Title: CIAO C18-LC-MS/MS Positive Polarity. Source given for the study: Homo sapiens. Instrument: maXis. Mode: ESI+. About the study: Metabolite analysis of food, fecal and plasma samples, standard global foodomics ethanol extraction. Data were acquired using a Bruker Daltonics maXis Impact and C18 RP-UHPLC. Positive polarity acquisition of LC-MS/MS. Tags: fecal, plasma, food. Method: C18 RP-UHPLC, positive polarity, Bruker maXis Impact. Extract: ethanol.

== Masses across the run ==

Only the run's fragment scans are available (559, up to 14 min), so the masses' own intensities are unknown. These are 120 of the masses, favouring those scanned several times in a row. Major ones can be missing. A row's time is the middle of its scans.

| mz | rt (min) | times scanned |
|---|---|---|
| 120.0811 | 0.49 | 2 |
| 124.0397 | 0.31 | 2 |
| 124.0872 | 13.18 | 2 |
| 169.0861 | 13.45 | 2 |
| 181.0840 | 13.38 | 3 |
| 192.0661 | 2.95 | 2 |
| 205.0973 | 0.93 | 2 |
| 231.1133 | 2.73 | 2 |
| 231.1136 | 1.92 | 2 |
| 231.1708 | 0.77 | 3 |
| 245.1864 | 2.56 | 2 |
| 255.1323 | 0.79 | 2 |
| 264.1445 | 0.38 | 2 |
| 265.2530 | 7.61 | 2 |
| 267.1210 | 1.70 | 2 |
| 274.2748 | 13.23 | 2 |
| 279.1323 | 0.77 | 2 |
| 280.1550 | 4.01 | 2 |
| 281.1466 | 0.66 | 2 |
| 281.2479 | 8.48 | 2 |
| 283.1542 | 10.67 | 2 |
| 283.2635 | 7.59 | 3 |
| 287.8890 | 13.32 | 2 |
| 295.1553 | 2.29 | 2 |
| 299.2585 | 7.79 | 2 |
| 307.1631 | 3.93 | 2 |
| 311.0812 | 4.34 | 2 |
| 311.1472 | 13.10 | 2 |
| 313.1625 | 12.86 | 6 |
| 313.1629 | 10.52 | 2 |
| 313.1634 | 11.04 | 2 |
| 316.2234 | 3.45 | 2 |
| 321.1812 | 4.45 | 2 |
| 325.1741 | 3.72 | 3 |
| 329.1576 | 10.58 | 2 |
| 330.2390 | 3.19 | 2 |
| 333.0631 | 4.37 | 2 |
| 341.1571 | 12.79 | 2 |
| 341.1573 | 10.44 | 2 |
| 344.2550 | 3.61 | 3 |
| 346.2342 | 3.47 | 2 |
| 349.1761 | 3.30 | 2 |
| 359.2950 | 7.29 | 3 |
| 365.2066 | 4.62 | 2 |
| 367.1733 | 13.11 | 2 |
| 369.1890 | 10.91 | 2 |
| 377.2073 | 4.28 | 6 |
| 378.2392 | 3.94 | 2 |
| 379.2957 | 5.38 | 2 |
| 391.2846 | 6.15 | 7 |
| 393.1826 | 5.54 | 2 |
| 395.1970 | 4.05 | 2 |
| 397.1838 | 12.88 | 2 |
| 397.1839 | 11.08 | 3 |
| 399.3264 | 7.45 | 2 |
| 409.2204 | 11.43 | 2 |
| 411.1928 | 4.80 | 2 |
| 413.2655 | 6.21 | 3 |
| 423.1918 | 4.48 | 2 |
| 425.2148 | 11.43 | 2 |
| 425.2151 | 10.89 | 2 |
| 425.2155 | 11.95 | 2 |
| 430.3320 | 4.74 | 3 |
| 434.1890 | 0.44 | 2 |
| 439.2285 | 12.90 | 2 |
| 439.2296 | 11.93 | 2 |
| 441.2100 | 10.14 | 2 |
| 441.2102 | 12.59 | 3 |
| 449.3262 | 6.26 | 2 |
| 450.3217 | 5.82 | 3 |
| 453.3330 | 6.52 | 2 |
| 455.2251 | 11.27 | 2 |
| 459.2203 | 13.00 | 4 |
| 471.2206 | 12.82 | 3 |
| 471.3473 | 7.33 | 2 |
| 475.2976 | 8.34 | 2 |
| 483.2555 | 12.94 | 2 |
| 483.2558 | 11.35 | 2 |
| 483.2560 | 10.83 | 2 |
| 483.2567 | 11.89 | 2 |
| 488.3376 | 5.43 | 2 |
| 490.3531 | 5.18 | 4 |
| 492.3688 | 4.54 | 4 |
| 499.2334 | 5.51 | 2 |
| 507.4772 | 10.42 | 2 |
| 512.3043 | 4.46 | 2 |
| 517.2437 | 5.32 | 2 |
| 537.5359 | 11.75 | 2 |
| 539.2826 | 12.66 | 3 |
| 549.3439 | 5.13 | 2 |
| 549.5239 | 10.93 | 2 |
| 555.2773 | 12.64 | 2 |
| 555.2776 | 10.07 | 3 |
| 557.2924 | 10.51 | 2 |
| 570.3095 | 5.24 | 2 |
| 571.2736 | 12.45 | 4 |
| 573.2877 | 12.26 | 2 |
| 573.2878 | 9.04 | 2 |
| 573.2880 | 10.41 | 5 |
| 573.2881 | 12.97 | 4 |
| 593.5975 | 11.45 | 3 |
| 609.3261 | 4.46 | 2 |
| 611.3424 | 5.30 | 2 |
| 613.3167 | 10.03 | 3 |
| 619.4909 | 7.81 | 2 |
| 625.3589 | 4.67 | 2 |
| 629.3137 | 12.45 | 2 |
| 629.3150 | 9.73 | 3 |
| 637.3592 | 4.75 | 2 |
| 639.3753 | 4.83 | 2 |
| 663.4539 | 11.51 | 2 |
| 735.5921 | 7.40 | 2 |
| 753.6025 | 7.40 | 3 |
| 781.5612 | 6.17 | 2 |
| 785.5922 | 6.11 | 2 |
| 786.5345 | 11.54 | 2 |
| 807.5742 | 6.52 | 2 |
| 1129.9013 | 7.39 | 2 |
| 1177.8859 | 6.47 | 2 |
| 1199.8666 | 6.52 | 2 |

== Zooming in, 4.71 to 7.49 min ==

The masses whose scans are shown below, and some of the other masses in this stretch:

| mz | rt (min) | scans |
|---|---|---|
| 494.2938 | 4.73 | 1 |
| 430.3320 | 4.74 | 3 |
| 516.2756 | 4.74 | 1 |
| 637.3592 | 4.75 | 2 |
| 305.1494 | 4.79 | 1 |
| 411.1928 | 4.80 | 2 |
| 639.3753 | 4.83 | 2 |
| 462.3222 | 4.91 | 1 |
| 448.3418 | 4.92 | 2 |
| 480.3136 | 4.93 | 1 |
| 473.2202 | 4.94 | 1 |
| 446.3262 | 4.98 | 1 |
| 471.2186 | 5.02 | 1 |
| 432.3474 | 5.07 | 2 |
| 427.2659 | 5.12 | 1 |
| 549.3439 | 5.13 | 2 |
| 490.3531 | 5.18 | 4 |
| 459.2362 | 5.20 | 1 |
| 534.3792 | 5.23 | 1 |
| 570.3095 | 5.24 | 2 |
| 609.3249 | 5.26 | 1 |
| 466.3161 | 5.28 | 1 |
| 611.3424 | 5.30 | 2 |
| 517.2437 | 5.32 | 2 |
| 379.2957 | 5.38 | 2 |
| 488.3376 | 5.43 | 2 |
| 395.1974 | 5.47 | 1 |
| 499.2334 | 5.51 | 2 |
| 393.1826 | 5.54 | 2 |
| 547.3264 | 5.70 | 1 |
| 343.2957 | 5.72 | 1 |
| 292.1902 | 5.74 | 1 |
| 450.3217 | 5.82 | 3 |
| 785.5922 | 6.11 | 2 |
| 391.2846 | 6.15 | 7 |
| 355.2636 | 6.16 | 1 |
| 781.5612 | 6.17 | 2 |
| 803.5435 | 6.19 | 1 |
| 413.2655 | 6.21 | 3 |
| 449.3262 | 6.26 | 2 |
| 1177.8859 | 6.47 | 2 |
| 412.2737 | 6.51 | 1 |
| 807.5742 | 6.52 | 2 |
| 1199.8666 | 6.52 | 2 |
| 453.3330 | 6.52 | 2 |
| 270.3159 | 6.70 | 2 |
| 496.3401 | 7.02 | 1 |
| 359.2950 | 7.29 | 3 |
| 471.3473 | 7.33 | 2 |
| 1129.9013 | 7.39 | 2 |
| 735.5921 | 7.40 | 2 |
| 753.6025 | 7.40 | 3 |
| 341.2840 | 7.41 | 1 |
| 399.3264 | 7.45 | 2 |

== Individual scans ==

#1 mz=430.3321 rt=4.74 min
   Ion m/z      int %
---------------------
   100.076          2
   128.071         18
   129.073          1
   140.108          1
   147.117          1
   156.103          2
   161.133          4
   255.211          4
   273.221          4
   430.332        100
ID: Ion C27H44NO3+, likely [M+H]+ of C27H43NO3; structure open. Estimated probability 0.90.
Assigned peaks:
  430.332 = precursor
  255.211 = C19H27+ (loss of C8H17NO3)
  161.133 = C12H17+
  156.103 = C8H14NO2+
  147.117 = C11H15+
  140.108 = C8H14NO+
  128.071 = C6H10NO2+
  100.076 = C5H10NO+

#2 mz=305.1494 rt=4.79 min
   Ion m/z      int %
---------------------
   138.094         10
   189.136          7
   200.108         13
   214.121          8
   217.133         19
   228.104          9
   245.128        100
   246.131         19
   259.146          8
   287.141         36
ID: Precursor loses C2H4O2 to 245.128.

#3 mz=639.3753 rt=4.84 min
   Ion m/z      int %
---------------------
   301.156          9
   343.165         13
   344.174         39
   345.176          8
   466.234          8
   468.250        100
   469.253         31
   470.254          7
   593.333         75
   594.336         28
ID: Ion C35H51N4O7+, likely [M+H]+ of C35H50N4O7; structure open. Estimated probability 0.93. Likely class: Tetrapyrroles and derivatives.
Assigned peaks:
  593.333 = C33H45N4O6+ (loss of C2H6O)
  468.250 = C26H34N3O5+ (loss of C9H17NO2)
  466.234 = C26H32N3O5+ (loss of C9H19NO2)
  344.174 = C19H24N2O4+•
  343.165 = C19H23N2O4+
  301.156 = C17H21N2O3+

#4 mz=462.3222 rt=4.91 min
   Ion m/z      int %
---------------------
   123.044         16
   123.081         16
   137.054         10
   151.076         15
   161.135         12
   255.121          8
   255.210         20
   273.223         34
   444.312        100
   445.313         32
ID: Ion formula C27H44NO5+; adduct and structure open. Estimated probability 0.97. Likely class: Steroids and steroid derivatives.
Assigned peaks:
  444.312 = C27H42NO4+ (loss of H2O)
  151.076 = C9H11O2+

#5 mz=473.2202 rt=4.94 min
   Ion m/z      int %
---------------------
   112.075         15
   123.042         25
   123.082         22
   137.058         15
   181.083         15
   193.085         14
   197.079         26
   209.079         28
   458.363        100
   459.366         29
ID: No confident match or formula.

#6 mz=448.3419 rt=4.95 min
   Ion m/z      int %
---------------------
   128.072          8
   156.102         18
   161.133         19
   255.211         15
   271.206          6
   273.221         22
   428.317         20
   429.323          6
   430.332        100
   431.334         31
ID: Ion formula C27H46NO4+; adduct and structure open. Estimated probability 1.00. Likely class: Steroids and steroid derivatives.
Assigned peaks:
  430.332 = C27H44NO3+ (loss of H2O)
  273.221 = C19H29O+ (loss of C8H17NO3)
  271.206 = C19H27O+ (loss of C8H19NO3)
  255.211 = C19H27+ (loss of C8H19NO4)
  161.133 = C12H17+
  156.102 = C8H14NO2+
  128.072 = C6H10NO2+

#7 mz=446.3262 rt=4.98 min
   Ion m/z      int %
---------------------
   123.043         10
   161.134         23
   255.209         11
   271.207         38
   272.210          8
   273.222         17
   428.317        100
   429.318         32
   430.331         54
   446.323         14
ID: Ion formula C27H44NO4+; adduct and structure open. Estimated probability 1.00. Likely class: Steroids and steroid derivatives.
Assigned peaks:
  446.323 = precursor
  428.317 = C27H42NO3+ (loss of H2O)
  273.222 = C19H29O+ (loss of C8H15NO3)
  271.207 = C19H27O+ (loss of C8H17NO3)

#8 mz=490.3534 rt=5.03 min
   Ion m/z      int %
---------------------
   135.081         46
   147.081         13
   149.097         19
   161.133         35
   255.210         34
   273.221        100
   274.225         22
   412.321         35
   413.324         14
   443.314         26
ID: Ion C29H48NO5+, likely [M+H]+ of C29H47NO5; structure open. Estimated probability 0.95.
Assigned peaks:
  412.321 = C27H42NO2+ (loss of C2H6O3)
  273.221 = C19H29O+
  161.133 = C12H17+
  149.097 = C10H13O+
  147.081 = C10H11O+
  135.081 = C9H11O+
Candidates for C29H47NO5 [M+H]+, with the chance of each:
  CC(=O)OC1CC(CO)CNC12OC1CC3C4CCC5CC(O)CCC5(C)C4CCC3(C)C1C2C (in silico) (0.10)
  something else (0.90)

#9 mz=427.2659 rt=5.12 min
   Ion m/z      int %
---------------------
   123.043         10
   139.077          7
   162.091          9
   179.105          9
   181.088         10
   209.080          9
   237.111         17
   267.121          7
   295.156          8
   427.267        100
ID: Unknown.

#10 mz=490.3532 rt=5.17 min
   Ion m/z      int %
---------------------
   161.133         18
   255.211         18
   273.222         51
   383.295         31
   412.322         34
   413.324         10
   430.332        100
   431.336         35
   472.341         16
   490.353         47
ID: Ion C29H48NO5+, likely [M+H]+ of C29H47NO5; structure open. Estimated probability 0.94. Likely class: Steroids and steroid derivatives.
Assigned peaks:
  490.353 = precursor
  430.332 = C27H44NO3+ (loss of C2H4O2)
  412.322 = C27H42NO2+ (loss of C2H6O3)
  383.295 = C26H39O2+ (loss of C3H9NO3)
  273.222 = C19H29O+
  255.211 = C19H27+
  161.133 = C12H17+
Candidates for C29H47NO5 [M+H]+, with the chance of each:
  CC(=O)OC1CC(CO)CNC12OC1CC3C4CCC5CC(O)CCC5(C)C4CCC3(C)C1C2C (in silico) (0.15)
  CC(=O)OC1CCC2(C)C(CCC3C2CCC2(C)C3CC3OC4(NCC(CO)CC4O)C(C)C32)C1 (in silico) (0.03)
  something else (0.82)

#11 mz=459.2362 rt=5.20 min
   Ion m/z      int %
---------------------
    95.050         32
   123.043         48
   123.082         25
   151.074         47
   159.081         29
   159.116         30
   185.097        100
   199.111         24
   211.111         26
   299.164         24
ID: Best ion formula, uncertain: C24H36NaO7+. Estimated probability 0.54.
Assigned peaks:
  299.164 = C19H23O3+
  185.097 = C13H13O+
  159.081 = C11H11O+
  151.074 = C7H12NaO2+

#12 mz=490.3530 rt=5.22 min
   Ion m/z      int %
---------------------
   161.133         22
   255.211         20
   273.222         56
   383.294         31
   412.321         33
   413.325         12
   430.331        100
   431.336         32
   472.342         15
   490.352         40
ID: Ion formula C29H48NO5+; adduct and structure open. Estimated probability 1.00. Likely class: Steroids and steroid derivatives.
Assigned peaks:
  490.352 = precursor
  472.342 = C29H46NO4+ (loss of H2O)
  430.331 = C27H44NO3+ (loss of C2H4O2)
  412.321 = C27H42NO2+ (loss of C2H6O3)
  383.294 = C26H39O2+ (loss of C3H9NO3)
  273.222 = C19H29O+
  255.211 = C19H27+
  161.133 = C12H17+

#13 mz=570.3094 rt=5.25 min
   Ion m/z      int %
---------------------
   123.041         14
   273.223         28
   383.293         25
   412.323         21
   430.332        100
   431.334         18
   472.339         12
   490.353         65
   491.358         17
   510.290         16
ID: Ion C29H48NO8S+, likely [M+H]+ of C29H47NO8S; structure open. Estimated probability 0.90. Likely class: Steroids and steroid derivatives.
Assigned peaks:
  510.290 = C27H44NO6S+ (loss of C2H4O2)
  490.353 = C29H48NO5+ (loss of SO3)
  430.332 = C27H44NO3+ (loss of C2H4O5S)
  412.323 = C27H42NO2+ (loss of C2H6O6S)
  273.223 = C19H29O+

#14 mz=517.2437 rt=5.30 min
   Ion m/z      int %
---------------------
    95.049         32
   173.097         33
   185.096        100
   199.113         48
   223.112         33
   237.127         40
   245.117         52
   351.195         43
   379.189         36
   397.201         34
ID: Ion C28H37O9+, likely [M+H]+ of C28H36O9; structure open. Estimated probability 0.95.
Assigned peaks:
  397.201 = C24H29O5+ (loss of C4H8O4)
  245.117 = C15H17O3+
  237.127 = C17H17O+
  223.112 = C16H15O+
  199.113 = C14H15O+
  185.096 = C13H13O+
  173.097 = C12H13O+
  95.049 = C6H7O+

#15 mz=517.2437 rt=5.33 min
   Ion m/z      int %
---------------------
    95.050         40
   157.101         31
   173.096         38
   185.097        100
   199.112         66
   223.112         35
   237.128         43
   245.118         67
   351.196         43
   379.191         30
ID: Ion C28H37O9+, likely [M+H]+ of C28H36O9; structure open. Estimated probability 0.94.
Assigned peaks:
  379.191 = C24H27O4+ (loss of C4H10O5)
  351.196 = C23H27O3+ (loss of C5H10O6)
  245.118 = C15H17O3+
  237.128 = C17H17O+
  223.112 = C16H15O+
  199.112 = C14H15O+
  185.097 = C13H13O+
  173.096 = C12H13O+
  157.101 = C12H13+
  95.050 = C6H7O+

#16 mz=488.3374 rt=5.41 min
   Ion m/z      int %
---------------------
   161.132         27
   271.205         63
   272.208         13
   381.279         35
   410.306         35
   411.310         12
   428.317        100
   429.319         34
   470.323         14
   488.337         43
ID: Ion C29H46NO5+, likely [M+H]+ of C29H45NO5; structure open. Estimated probability 0.96. Likely class: Steroids and steroid derivatives.
Assigned peaks:
  488.337 = precursor
  428.317 = C27H42NO3+ (loss of C2H4O2)
  410.306 = C27H40NO2+ (loss of C2H6O3)
  381.279 = C26H37O2+ (loss of C3H9NO3)
  161.132 = C12H17+

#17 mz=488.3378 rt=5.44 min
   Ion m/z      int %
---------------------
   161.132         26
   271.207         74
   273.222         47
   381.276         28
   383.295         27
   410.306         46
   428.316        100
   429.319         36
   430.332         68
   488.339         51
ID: Ion C29H46NO5+, likely [M+H]+ of C29H45NO5; structure open. Estimated probability 0.90. Likely class: Steroids and steroid derivatives.
Assigned peaks:
  488.339 = precursor
  430.332 = C27H44NO3+ (loss of C2H2O2)
  428.316 = C27H42NO3+ (loss of C2H4O2)
  410.306 = C27H40NO2+ (loss of C2H6O3)
  383.295 = C26H39O2+ (loss of C3H7NO3)
  273.222 = C19H29O+
  161.132 = C12H17+
Candidates for C29H45NO5 [M+H]+, with the chance of each:
  CC(=O)OC1CCC2(C)C(CCC3C2CCC2(C)C3CC3OC4(OCC(C)CC4=NO)C(C)C32)C1 (0.17)
  CC(=O)OC1CCC2(C)C(CCC3C2CCC2(C)C3CC3OC4(CC(C)CO4)C(=NO)C(C)C32)C1 (0.05)
  something else (0.78)

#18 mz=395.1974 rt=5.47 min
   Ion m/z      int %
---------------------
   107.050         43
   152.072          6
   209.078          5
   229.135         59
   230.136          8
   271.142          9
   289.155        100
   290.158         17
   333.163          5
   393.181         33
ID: Ion C23H27N2O4+, likely [M+H]+ of C23H26N2O4; structure open. Estimated probability 0.95.
Assigned peaks:
  289.155 = C16H21N2O3+ (loss of C7H6O)
  229.135 = C14H17N2O+ (loss of C9H10O3)
  152.072 = C8H10NO2+
  107.050 = C7H7O+

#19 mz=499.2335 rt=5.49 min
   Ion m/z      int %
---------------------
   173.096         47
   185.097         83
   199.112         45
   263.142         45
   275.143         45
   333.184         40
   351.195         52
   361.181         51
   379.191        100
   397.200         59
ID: Ion formula C28H35O8+; adduct and structure open. Estimated probability 0.99.
Assigned peaks:
  379.191 = C24H27O4+ (loss of C4H8O4)
  361.181 = C24H25O3+ (loss of C4H10O5)
  199.112 = C14H15O+
  185.097 = C13H13O+
  173.096 = C12H13O+

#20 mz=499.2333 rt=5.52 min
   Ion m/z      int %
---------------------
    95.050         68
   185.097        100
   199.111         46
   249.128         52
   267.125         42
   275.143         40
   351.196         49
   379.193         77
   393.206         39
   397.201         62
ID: Ion formula C28H35O8+; adduct and structure open. Estimated probability 0.99.
Assigned peaks:
  397.201 = C24H29O5+ (loss of C4H6O3)
  393.206 = C25H29O4+ (loss of C3H6O4)
  379.193 = C24H27O4+ (loss of C4H8O4)
  351.196 = C23H27O3+ (loss of C5H8O5)
  275.143 = C20H19O+
  249.128 = C18H17O+
  199.111 = C14H15O+
  185.097 = C13H13O+
  95.050 = C6H7O+

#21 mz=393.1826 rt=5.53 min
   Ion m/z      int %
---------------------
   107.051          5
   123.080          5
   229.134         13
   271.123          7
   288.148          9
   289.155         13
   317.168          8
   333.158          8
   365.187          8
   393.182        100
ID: Formula C20H25FN2O5 ([M+H]+), rings plus double bonds: 9. No structure assigned.
Assigned peaks:
  365.187 = C19H26FN2O4+ (loss of CO)
  333.158 = C18H23NO5+•
  317.168 = C18H22FN2O2+ (loss of C2H4O3)
  289.155 = C16H21N2O3+ (loss of C4H5FO2)
  271.123 = C13H18FNO4+•
  107.051 = C4H8FO2+

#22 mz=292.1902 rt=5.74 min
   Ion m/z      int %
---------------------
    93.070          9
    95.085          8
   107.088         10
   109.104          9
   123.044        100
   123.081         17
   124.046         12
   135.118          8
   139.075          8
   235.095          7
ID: Fragments with one fitting formula: 93.070 C7H9+.

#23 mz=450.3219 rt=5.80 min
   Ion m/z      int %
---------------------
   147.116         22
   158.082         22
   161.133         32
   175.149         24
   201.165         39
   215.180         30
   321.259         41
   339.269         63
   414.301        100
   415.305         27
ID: Level 3: C26H43NO5 | [M+H]+ | Glycoursodeoxycholic acid or isomer | CC(CCC(=O)NCC(=O)O)C1CCC2C3C(O)CC4CC(O)CCC4(C)C3CCC12C Alternative with the same formula: glycodeoxycholic acid (CC(CCC(=O)NCC(=O)O)C1CCC2C3CCC4CC(O)CCC4(C)C3CC(O)C12C). Class: Steroids and steroid derivatives.
Assigned peaks:
  414.301 = C26H40NO3+ (loss of 2 H2O)
  339.269 = C24H35O+
  321.259 = C24H33+
  215.180 = C16H23+
  201.165 = C15H21+
  175.149 = C13H19+
  161.133 = C12H17+
  158.082 = C7H12NO3+
  147.116 = C11H15+

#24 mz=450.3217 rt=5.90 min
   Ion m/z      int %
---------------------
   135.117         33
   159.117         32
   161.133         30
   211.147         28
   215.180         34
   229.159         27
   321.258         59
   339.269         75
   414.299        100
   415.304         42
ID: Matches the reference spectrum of glycodeoxycholic acid. Formula C26H43NO5, ion [M+H]+, structure C1(C(C)CCC(=O)NCC(=O)O)CCC2C3CCC4CC(O)CCC4(C)C3CC(O)C12C.
Assigned peaks:
  339.269 = C24H35O+
  321.258 = C24H33+
  229.159 = C16H21O+
  215.180 = C16H23+
  161.133 = C12H17+
  159.117 = C12H15+
  135.117 = C10H15+

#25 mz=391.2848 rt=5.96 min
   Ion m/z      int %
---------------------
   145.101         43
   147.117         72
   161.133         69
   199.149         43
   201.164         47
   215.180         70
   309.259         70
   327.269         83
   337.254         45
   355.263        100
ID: [M+H]+, C24H38O4, CC(CCC(=O)O)C1CCC2C3CCC4CC(O)CCC4(C)C3CC(=O)C12C, 12-Ketolithocholic acid [level 2]. Belongs to Steroids and steroid derivatives.
Assigned peaks:
  355.263 = C24H35O2+ (loss of 2 H2O)
  337.254 = C24H33O+ (loss of 3 H2O)
  327.269 = C23H35O+ (loss of CH2O2 + H2O)
  309.259 = C23H33+
  215.180 = C16H23+ (loss of C8H16O4)
  201.164 = C15H21+ (loss of C9H18O4)
  199.149 = C15H19+ (loss of C9H20O4)
  161.133 = C12H17+
  147.117 = C11H15+
  145.101 = C11H13+

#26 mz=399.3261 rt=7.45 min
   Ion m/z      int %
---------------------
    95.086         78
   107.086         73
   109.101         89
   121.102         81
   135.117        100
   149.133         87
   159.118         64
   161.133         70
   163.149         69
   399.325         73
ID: Ion formula C27H43O2+; adduct and structure open. Estimated probability 1.00.
Assigned peaks:
  399.325 = precursor
  163.149 = C12H19+
  161.133 = C12H17+
  159.118 = C12H15+
  149.133 = C11H17+
  135.117 = C10H15+
  121.102 = C9H13+
  109.101 = C8H13+
  107.086 = C8H11+
  95.086 = C7H11+

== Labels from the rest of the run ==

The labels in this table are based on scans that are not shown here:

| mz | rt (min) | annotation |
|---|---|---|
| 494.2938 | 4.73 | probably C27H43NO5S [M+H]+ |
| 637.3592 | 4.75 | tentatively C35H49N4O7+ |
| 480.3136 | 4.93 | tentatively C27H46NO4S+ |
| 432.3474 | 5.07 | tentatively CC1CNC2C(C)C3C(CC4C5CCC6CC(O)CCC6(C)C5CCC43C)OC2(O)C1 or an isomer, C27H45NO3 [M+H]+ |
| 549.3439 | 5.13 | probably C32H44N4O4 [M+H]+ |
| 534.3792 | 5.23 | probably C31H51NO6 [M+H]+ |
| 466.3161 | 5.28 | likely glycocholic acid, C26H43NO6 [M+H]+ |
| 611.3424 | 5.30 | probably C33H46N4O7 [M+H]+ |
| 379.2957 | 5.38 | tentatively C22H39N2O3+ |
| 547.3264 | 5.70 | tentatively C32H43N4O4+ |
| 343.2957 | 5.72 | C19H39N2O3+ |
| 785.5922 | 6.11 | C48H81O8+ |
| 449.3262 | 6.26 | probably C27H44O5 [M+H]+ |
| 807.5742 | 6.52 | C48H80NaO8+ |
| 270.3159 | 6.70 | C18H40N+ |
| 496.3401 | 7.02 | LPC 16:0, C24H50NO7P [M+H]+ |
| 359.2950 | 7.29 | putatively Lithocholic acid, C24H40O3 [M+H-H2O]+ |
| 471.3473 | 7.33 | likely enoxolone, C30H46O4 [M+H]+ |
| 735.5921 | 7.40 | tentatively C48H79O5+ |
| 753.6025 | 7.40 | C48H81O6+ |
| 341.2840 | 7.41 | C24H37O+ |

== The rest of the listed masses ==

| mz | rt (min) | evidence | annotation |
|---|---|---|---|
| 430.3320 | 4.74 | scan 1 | probably C27H43NO3 [M+H]+ |
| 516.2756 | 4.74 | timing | probably [M+Na]+ of the molecule that gives 494.2938 (C27H43NO5S) |
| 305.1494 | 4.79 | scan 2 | unknown |
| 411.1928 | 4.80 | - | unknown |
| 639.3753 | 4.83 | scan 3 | probably C35H50N4O7 [M+H]+ |
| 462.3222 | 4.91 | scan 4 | C27H44NO5+ |
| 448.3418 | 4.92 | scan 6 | C27H46NO4+ |
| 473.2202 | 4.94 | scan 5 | unknown |
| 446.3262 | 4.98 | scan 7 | C27H44NO4+ |
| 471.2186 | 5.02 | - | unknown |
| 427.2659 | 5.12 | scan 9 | unknown |
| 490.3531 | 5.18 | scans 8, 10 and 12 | probably C29H47NO5 [M+H]+ |
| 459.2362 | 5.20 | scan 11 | tentatively C24H36NaO7+ |
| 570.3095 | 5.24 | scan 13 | probably C29H47NO8S [M+H]+ |
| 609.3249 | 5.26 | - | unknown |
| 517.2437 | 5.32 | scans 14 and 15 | probably C28H36O9 [M+H]+ |
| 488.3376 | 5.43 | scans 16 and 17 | probably C29H45NO5 [M+H]+ |
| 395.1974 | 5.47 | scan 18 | probably C23H26N2O4 [M+H]+ |
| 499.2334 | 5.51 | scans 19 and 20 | C28H35O8+ |
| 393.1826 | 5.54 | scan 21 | probably C20H25FN2O5 [M+H]+ |
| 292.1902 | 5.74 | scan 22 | unknown |
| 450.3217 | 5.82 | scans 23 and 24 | putatively glycodeoxycholic acid, C26H43NO5 [M+H]+ |
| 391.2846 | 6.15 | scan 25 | putatively 12-Ketolithocholic acid, C24H38O4 [M+H]+ |
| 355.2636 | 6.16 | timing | probably [M+H-2H2O]+ of the molecule that gives 391.2846 (putatively 12-Ketolithocholic acid) |
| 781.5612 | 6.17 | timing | probably [2M+H]+ of the molecule that gives 391.2846 (putatively 12-Ketolithocholic acid) |
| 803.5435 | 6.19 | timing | probably [2M+Na]+ of the molecule that gives 391.2846 (putatively 12-Ketolithocholic acid) |
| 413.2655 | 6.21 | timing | probably [M+Na]+ of the molecule that gives 391.2846 (putatively 12-Ketolithocholic acid) |
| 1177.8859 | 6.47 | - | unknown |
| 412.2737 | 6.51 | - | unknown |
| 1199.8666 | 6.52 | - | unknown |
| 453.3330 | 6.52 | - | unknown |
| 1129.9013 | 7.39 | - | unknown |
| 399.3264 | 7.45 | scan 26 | C27H43O2+ |

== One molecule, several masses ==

- At 4.73 min, 2 masses probably come from one molecule, C27H43NO5S: 494.2938 [M+H]+ and 516.2756 [M+Na]+.
- At 6.15 min, 5 masses probably come from one molecule, putatively 12-Ketolithocholic acid (C24H38O4): 391.2846 [M+H]+, 413.2655 [M+Na]+, 355.2636 [M+H-2H2O]+, 781.5612 [2M+H]+ and 803.5435 [2M+Na]+.